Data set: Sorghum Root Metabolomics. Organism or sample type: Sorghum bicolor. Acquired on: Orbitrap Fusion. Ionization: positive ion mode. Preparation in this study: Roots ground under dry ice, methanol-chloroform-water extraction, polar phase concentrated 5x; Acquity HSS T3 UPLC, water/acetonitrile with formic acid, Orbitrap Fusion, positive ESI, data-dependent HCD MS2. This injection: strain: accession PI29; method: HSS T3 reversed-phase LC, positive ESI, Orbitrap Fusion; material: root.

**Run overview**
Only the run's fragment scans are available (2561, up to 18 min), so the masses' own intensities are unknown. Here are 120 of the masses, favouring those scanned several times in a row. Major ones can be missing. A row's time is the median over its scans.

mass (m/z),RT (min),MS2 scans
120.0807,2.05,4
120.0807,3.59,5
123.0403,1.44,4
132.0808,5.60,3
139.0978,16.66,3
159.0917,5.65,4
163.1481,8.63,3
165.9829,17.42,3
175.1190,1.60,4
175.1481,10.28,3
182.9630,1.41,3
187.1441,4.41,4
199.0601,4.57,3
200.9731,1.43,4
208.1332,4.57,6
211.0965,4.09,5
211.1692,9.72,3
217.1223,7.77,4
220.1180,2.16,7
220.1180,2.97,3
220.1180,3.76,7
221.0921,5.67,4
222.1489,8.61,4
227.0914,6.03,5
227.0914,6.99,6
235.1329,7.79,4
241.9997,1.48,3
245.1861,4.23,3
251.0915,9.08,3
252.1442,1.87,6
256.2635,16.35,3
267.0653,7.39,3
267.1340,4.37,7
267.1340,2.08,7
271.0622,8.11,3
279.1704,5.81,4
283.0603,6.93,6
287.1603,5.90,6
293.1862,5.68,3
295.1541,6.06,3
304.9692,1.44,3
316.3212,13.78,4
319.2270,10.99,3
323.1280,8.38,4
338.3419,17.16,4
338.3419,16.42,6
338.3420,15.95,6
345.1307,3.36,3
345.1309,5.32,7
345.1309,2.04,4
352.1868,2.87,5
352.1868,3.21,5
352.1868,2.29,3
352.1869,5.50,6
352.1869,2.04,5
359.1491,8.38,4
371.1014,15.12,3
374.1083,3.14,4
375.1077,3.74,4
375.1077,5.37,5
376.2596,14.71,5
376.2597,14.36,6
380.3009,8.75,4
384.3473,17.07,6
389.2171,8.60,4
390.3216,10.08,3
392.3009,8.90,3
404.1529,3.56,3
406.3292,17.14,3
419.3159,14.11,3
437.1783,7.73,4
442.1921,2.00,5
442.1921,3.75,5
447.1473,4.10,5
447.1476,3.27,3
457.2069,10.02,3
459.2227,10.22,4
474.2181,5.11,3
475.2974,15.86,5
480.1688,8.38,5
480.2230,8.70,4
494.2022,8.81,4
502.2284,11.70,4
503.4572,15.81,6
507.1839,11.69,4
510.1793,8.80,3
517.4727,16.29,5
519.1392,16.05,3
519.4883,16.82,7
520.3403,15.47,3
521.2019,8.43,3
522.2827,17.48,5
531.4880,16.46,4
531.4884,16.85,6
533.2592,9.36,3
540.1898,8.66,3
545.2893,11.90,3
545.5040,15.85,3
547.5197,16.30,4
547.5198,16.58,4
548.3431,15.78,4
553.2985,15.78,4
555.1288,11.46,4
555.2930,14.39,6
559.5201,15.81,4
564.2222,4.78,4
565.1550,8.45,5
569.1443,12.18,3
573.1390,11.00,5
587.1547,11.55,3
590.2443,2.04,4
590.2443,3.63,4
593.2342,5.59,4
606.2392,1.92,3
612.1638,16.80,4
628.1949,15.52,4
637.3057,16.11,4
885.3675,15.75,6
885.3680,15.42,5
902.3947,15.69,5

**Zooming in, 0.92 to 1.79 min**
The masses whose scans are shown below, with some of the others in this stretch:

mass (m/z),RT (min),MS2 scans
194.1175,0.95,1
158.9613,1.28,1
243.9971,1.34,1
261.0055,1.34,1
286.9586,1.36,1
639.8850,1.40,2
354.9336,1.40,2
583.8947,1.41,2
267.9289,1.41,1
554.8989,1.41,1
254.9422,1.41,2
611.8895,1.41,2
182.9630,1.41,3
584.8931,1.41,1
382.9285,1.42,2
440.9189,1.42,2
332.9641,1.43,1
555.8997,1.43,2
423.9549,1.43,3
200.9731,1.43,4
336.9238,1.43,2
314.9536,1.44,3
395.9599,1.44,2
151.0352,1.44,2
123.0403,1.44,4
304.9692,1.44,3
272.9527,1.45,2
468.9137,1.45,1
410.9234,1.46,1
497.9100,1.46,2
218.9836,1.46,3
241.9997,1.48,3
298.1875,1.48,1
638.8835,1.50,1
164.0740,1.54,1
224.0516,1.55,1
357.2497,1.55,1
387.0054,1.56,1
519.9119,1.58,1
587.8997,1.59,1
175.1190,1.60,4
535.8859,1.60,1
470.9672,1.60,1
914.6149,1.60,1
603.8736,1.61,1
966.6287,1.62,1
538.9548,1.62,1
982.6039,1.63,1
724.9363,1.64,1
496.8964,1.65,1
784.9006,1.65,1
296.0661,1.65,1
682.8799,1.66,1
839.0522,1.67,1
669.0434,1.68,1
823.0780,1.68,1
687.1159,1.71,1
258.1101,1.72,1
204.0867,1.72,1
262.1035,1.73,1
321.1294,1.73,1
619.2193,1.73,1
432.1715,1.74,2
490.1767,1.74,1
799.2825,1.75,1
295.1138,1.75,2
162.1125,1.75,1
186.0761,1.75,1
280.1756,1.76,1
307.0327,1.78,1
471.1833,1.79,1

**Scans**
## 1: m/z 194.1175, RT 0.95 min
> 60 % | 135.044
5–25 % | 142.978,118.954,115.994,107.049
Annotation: Ion formula C11H16NO2+; adduct and structure open. Confidence 0.99.
Peak formulas, by exact mass: 107.049 C7H7O+ | 135.044 C8H7O2+

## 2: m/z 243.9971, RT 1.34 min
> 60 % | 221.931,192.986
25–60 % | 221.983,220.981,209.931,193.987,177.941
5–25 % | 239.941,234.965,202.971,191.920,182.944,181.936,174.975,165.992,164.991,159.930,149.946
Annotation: Reads as inorganic or metal-containing ion. Confidence 0.80.

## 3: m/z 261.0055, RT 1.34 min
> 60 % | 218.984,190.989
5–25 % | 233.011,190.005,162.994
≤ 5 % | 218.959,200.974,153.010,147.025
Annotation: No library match. Candidate ion formulas, none certain: C12H6ClN2O3+ 0.09. Neutral losses: CO to 233.011.

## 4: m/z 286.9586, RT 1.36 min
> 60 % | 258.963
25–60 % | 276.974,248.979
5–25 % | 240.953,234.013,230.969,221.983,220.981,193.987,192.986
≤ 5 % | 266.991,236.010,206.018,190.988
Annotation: Reads as inorganic or metal-containing ion. Confidence 0.80.

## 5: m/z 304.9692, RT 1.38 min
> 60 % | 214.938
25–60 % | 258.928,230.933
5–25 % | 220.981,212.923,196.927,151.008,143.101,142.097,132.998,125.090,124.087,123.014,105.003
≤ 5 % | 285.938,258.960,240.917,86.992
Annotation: Reads as inorganic or metal-containing ion. Confidence 0.80.

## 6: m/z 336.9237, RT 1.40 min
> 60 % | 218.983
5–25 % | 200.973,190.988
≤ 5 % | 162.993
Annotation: Reads as inorganic or metal-containing ion. Confidence 0.80.

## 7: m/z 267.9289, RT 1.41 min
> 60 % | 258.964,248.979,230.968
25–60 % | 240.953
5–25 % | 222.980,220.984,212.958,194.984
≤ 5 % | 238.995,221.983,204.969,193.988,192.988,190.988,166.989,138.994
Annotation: Reads as inorganic or metal-containing ion. Confidence 0.80.

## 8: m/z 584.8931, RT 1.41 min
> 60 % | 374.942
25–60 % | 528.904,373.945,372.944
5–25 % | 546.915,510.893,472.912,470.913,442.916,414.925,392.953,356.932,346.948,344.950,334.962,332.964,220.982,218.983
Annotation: Reads as inorganic or metal-containing ion. Confidence 0.80.

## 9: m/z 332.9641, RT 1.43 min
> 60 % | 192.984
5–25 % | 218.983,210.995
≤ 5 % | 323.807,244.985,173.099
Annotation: Reads as inorganic or metal-containing ion. Confidence 0.80.

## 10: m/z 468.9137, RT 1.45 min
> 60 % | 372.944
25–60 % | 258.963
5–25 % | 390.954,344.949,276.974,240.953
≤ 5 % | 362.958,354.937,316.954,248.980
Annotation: Reads as inorganic or metal-containing ion. Confidence 0.80.

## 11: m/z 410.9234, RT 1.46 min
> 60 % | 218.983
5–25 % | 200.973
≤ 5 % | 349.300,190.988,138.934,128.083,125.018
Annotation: Reads as inorganic or metal-containing ion. Confidence 0.80.

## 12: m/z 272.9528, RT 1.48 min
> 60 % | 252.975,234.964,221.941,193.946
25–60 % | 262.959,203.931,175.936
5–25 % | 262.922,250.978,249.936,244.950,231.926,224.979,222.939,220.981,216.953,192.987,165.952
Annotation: Reads as inorganic or metal-containing ion. Confidence 0.80.

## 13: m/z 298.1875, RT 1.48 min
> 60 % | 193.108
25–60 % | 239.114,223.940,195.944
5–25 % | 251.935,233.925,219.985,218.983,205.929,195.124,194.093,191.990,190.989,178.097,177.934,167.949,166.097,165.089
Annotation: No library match. Formula: undetermined. Neutral losses: C3H9N to 239.114. Low-mass fragments fit 166.097 C8H12N3O+.

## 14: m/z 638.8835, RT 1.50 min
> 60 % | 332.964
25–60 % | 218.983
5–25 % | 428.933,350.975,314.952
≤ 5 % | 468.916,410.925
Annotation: Reads as inorganic or metal-containing ion. Confidence 0.80.

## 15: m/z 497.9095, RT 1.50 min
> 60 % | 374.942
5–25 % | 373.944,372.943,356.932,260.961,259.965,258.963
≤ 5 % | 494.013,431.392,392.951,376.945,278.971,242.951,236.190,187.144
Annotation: Reads as inorganic or metal-containing ion. Confidence 0.80.

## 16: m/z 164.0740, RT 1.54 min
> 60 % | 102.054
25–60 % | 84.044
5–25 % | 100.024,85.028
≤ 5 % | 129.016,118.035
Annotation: Ion formula C6H14NO2S+; adduct and structure open. Confidence 0.99.
Peak formulas, by exact mass: 84.044 C4H6NO+ | 85.028 C4H5O2+ | 102.054 C4H8NO2+

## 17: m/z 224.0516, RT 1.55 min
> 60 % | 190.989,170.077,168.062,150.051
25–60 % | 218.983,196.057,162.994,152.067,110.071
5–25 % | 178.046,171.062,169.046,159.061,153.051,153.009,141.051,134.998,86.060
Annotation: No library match. Formula: undetermined. Neutral losses: CO to 196.057, CH2O2 to 178.046, C2H2O3 to 150.051. Low-mass fragments fit 86.060 C4H8NO+.

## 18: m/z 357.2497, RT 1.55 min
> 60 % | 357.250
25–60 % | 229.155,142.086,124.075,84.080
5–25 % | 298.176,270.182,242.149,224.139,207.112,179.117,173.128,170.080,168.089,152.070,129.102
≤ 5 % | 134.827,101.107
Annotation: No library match. Candidate ion formulas, none certain: C17H33N4O4+ 0.66. Top candidate: [M+H]+ of C17H32N4O4. Assuming C17H33N4O4+: fragments: 298.176 C14H24N3O4+, 242.149 C11H20N3O3+, 229.155 C11H21N2O3+, 224.139 C11H18N3O2+, 179.117 C10H15N2O+, 173.128 C8H17N2O2+, 170.080 C8H12NO3+, 152.070 C8H10NO2+, 142.086 C7H12NO2+, 129.102 C6H13N2O+, 124.075 C7H10NO+, 101.107 C5H13N2+, 84.080 C5H10N+. Neutral losses: C3H9N to 298.176.

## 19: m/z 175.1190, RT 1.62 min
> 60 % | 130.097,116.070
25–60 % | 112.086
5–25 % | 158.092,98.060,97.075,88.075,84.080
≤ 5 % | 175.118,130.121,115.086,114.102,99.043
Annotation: Arginine, NC(N)=NCCCC(N)C(=O)O; C6H14N4O2, [M+H]+. No standard was run. Confidence 0.91. Class: Carboxylic acids and derivatives.
Structure candidates for C6H14N4O2 [M+H]+, most likely first: Arginine, NC(N)=NCCCC(N)C(=O)O, p=0.91 | something else, p=0.09
Peak formulas, by exact mass: 84.080 C5H10N+ | 88.075 C4H10NO+ | 97.075 C5H9N2+ | 98.060 C5H8NO+ | 112.086 C5H10N3+ | 116.070 C5H10NO2+ (piece *CCCC(N)C(=O)O) | 130.097 C5H12N3O+ | 158.092 C6H12N3O2+ | 175.118 C6H15N4O2+ (precursor)

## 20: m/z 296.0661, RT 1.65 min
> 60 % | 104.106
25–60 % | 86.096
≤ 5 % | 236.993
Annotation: [M+K]+ of C8H20NO6P, probably Glycero-3-phosphocholine, C[N+](C)(C)CCOP(=O)([O-])OCC(O)CO. Confidence 0.86. Class: Glycerophospholipids.
Structure candidates for C8H20NO6P [M+K]+, most likely first: Glycero-3-phosphocholine, C[N+](C)(C)CCOP(=O)([O-])OCC(O)CO, p=0.86 | something else, p=0.14
Peak formulas, by exact mass: 86.096 C5H12N+ | 104.106 C5H14NO+ choline

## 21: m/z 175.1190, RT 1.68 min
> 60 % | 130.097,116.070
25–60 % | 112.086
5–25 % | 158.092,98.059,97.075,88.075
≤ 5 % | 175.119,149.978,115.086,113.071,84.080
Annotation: Arginine, NC(N)=NCCCC(N)C(=O)O; C6H14N4O2, [M+H]+. No standard was run. Confidence 0.91. Class: Carboxylic acids and derivatives.
Structure candidates for C6H14N4O2 [M+H]+, most likely first: Arginine, NC(N)=NCCCC(N)C(=O)O, p=0.91 | something else, p=0.09
Peak formulas, by exact mass: 88.075 C4H10NO+ | 97.075 C5H9N2+ | 98.059 C5H8NO+ | 112.086 C5H10N3+ | 116.070 C5H10NO2+ (piece *CCCC(N)C(=O)O) | 130.097 C5H12N3O+ | 158.092 C6H12N3O2+ | 175.119 C6H15N4O2+ (precursor)

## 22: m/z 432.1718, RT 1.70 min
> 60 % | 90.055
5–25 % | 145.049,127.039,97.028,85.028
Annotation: Tentative composition C15H30NO13+. This ion alone may not settle the call. Confidence 0.59.
Peak formulas, by exact mass: 85.028 C4H5O2+ | 90.055 C3H8NO2+ | 97.028 C5H5O2+ | 127.039 C6H7O3+ | 145.049 C6H9O4+

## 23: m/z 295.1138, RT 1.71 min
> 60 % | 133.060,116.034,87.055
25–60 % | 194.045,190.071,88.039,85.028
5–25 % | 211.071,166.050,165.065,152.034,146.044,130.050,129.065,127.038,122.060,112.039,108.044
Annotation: Likely formula C10H18N2O8 ([M+H]+, ion C10H19N2O8+). Confidence 1.00. Class: Carboxylic acids and derivatives.
Structure candidates for C10H18N2O8 [M+H]+, most likely first: NC(=O)CC(NC1OC(CO)C(O)C(O)C1O)C(=O)O, p=0.14 | something else, p=0.86
Peak formulas, by exact mass: 85.028 C4H5O2+ | 87.055 C3H7N2O+ | 88.039 C3H6NO2+ | 108.044 C6H6NO+ | 112.039 C5H6NO2+ | 116.034 C4H6NO3+ | 122.060 C7H8NO+ | 127.038 C6H7O3+ | 129.065 C5H9N2O2+ | 130.050 C5H8NO3+ | 133.060 C4H9N2O3+ | 146.044 C5H8NO4+ | 152.034 C7H6NO3+ | 165.065 C8H9N2O2+ | 166.050 C8H8NO3+ | 190.071 C7H12NO5+ | 194.045 C9H8NO4+ | 211.071 C9H11N2O4+

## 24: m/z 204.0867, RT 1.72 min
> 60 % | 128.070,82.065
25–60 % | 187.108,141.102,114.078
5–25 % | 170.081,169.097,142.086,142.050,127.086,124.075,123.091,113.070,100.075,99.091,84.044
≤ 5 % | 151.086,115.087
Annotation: Ion formula C8H14NO5+; adduct and structure open. Confidence 0.99.
Peak formulas, by exact mass: 82.065 C5H8N+ | 84.044 C4H6NO+ | 100.075 C5H10NO+ | 124.075 C7H10NO+ | 128.070 C6H10NO2+ | 142.050 C6H8NO3+ | 142.086 C7H12NO2+

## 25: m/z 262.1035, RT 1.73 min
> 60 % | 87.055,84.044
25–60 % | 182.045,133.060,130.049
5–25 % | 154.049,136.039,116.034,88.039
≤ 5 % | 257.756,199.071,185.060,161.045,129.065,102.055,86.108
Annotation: [M+H]+ of C9H15N3O6; best candidate, uncertain: gamma-Glutamylasparagine, NC(=O)CC(NC(=O)CCC(N)C(=O)O)C(=O)O. Confidence 0.69. Class: Carboxylic acids and derivatives.
Structure candidates for C9H15N3O6 [M+H]+, most likely first: gamma-Glutamylasparagine, NC(=O)CC(NC(=O)CCC(N)C(=O)O)C(=O)O, p=0.69 | glu-asn, NC(=O)CC(NC(=O)C(N)CCC(=O)O)C(=O)O, p=0.03 | something else, p=0.28
Peak formulas, by exact mass: 84.044 C4H6NO+ | 87.055 C3H7N2O+ | 88.039 C3H6NO2+ | 102.055 C4H8NO2+ | 116.034 C4H6NO3+ | 130.049 C5H8NO3+ | 133.060 C4H9N2O3+ | 136.039 C7H6NO2+ | 154.049 C7H8NO3+ | 182.045 C8H8NO4+

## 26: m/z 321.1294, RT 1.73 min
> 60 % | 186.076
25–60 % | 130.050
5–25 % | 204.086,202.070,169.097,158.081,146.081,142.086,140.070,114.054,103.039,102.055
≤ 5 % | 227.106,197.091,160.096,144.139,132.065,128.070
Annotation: Likely formula C12H20N2O8 ([M+H]+, ion C12H21N2O8+). Confidence 0.98. Class: Carboxylic acids and derivatives.
Structure candidates for C12H20N2O8 [M+H]+, most likely first: 3-epi-3-hydroxy-2'-deoxymugineic acid, O=C(O)C(O)CCNC(CCN1CC(O)C1C(=O)O)C(=O)O, p=0.15 | something else, p=0.85
Peak formulas, by exact mass: 102.055 C4H8NO2+ | 103.039 C4H7O3+ | 114.054 C5H8NO2+ | 128.070 C6H10NO2+ | 130.050 C5H8NO3+ | 132.065 C5H10NO3+ | 140.070 C7H10NO2+ | 142.086 C7H12NO2+ | 146.081 C6H12NO3+ | 158.081 C7H12NO3+ | 160.096 C7H14NO3+ | 169.097 C8H13N2O2+ | 186.076 C8H12NO4+ | 202.070 C8H12NO5+ | 204.086 C8H14NO5+

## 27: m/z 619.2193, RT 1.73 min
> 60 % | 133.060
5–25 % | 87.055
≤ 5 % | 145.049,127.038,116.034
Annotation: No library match. Candidate ion formulas, none certain: C22H39N2O18+ 0.77. Top candidate: [M+H]+ of C22H38N2O18. Assuming C22H39N2O18+: assigned ions: 133.060 C4H9N2O3+, 116.034 C4H6NO3+, 87.055 C3H7N2O+.

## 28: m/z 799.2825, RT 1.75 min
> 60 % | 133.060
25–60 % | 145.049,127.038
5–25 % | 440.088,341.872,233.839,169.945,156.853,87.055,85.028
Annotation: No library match. Formula: undetermined. Low-mass fragments fit 145.049 C6H9O4+, 127.038 C6H7O3+, 87.055 C3H7N2O+, 85.028 C4H5O2+.

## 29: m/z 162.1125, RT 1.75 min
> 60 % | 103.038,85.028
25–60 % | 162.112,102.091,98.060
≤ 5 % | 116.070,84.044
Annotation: Ion formula C7H16NO3+; adduct and structure open. Confidence 1.00.
Peak formulas, by exact mass: 85.028 C4H5O2+ | 98.060 C5H8NO+ | 102.091 C5H12NO+ | 103.038 C4H7O3+ | 162.112 C7H16NO3+ (precursor)

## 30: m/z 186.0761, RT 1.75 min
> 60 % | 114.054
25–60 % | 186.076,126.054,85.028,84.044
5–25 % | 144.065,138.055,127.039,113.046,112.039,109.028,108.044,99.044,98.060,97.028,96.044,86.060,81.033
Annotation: Ion formula C8H12NO4+; adduct and structure open. Confidence 1.00.
Peak formulas, by exact mass: 81.033 C5H5O+ | 84.044 C4H6NO+ | 85.028 C4H5O2+ | 86.060 C4H8NO+ | 96.044 C5H6NO+ | 97.028 C5H5O2+ | 98.060 C5H8NO+ | 99.044 C5H7O2+ | 108.044 C6H6NO+ | 109.028 C6H5O2+ | 112.039 C5H6NO2+ | 114.054 C5H8NO2+ | 126.054 C6H8NO2+ | 127.039 C6H7O3+ | 138.055 C7H8NO2+ | 144.065 C6H10NO3+ | 186.076 C8H12NO4+ (precursor)

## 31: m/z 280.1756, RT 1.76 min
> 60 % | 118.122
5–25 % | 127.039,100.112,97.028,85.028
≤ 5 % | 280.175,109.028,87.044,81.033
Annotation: Ion formula C12H26NO6+; adduct and structure open. Confidence 1.00.
Peak formulas, by exact mass: 85.028 C4H5O2+ | 97.028 C5H5O2+ | 100.112 C6H14N+ | 118.122 C6H16NO+ | 127.039 C6H7O3+ | 280.175 C12H26NO6+ (precursor)

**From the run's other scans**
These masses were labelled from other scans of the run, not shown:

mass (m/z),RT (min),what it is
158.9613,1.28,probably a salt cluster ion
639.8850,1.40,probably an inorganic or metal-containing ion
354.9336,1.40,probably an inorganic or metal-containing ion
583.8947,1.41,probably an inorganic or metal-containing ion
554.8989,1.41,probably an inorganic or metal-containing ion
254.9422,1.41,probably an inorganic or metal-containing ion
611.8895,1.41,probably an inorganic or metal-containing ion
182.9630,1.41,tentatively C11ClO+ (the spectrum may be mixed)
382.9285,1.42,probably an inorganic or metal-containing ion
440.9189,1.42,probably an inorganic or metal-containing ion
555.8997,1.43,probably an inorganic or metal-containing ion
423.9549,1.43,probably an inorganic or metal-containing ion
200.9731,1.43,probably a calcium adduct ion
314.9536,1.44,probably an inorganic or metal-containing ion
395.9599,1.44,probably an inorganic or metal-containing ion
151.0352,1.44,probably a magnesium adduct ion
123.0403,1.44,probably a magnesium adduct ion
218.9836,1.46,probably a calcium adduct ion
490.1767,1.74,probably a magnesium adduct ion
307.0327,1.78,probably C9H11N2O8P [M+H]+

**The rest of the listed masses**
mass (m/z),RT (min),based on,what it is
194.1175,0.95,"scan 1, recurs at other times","C11H16NO2+ (perhaps background, or a peak's tail)"
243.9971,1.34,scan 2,probably an inorganic or metal-containing ion
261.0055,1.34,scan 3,unlabelled
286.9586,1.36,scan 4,probably an inorganic or metal-containing ion
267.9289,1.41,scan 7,probably an inorganic or metal-containing ion
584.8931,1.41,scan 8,probably an inorganic or metal-containing ion
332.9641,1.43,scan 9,probably an inorganic or metal-containing ion
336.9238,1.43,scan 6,probably an inorganic or metal-containing ion
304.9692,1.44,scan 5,probably an inorganic or metal-containing ion
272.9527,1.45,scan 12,probably an inorganic or metal-containing ion
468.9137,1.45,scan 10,probably an inorganic or metal-containing ion
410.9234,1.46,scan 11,probably an inorganic or metal-containing ion
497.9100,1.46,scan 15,probably an inorganic or metal-containing ion
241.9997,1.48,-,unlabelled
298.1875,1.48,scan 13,unlabelled
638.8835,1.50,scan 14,probably an inorganic or metal-containing ion
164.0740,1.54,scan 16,C6H14NO2S+
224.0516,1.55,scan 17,unlabelled
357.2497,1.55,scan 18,unlabelled
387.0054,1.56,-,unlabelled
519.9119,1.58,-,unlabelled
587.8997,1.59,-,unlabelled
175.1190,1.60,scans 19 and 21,"Arginine, C6H14N4O2 [M+H]+"
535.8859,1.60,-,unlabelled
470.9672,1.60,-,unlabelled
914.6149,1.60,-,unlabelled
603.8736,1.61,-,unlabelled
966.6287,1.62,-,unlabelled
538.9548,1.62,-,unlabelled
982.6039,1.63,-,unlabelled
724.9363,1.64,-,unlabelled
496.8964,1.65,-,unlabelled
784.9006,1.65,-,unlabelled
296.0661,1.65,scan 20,"likely Glycero-3-phosphocholine, C8H20NO6P [M+K]+"
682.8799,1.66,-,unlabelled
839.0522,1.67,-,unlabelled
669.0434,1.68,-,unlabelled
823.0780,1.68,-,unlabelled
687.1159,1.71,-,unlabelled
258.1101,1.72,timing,probably [M+H]+ of the molecule that gives 296.0661 (likely Glycero-3-phosphocholine)
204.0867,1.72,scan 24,C8H14NO5+
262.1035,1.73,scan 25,"tentatively gamma-Glutamylasparagine, C9H15N3O6 [M+H]+"
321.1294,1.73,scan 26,probably C12H20N2O8 [M+H]+
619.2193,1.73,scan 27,unlabelled
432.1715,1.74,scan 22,tentatively C15H30NO13+
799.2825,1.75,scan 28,unlabelled
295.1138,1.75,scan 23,probably C10H18N2O8 [M+H]+
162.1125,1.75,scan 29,C7H16NO3+
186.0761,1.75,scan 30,C8H12NO4+
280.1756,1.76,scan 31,C12H26NO6+
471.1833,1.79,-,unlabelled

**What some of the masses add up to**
- At 1.65 min, 2 masses probably come from one molecule, likely Glycero-3-phosphocholine (C8H20NO6P): 296.0661 [M+K]+ and 258.1101 [M+H]+.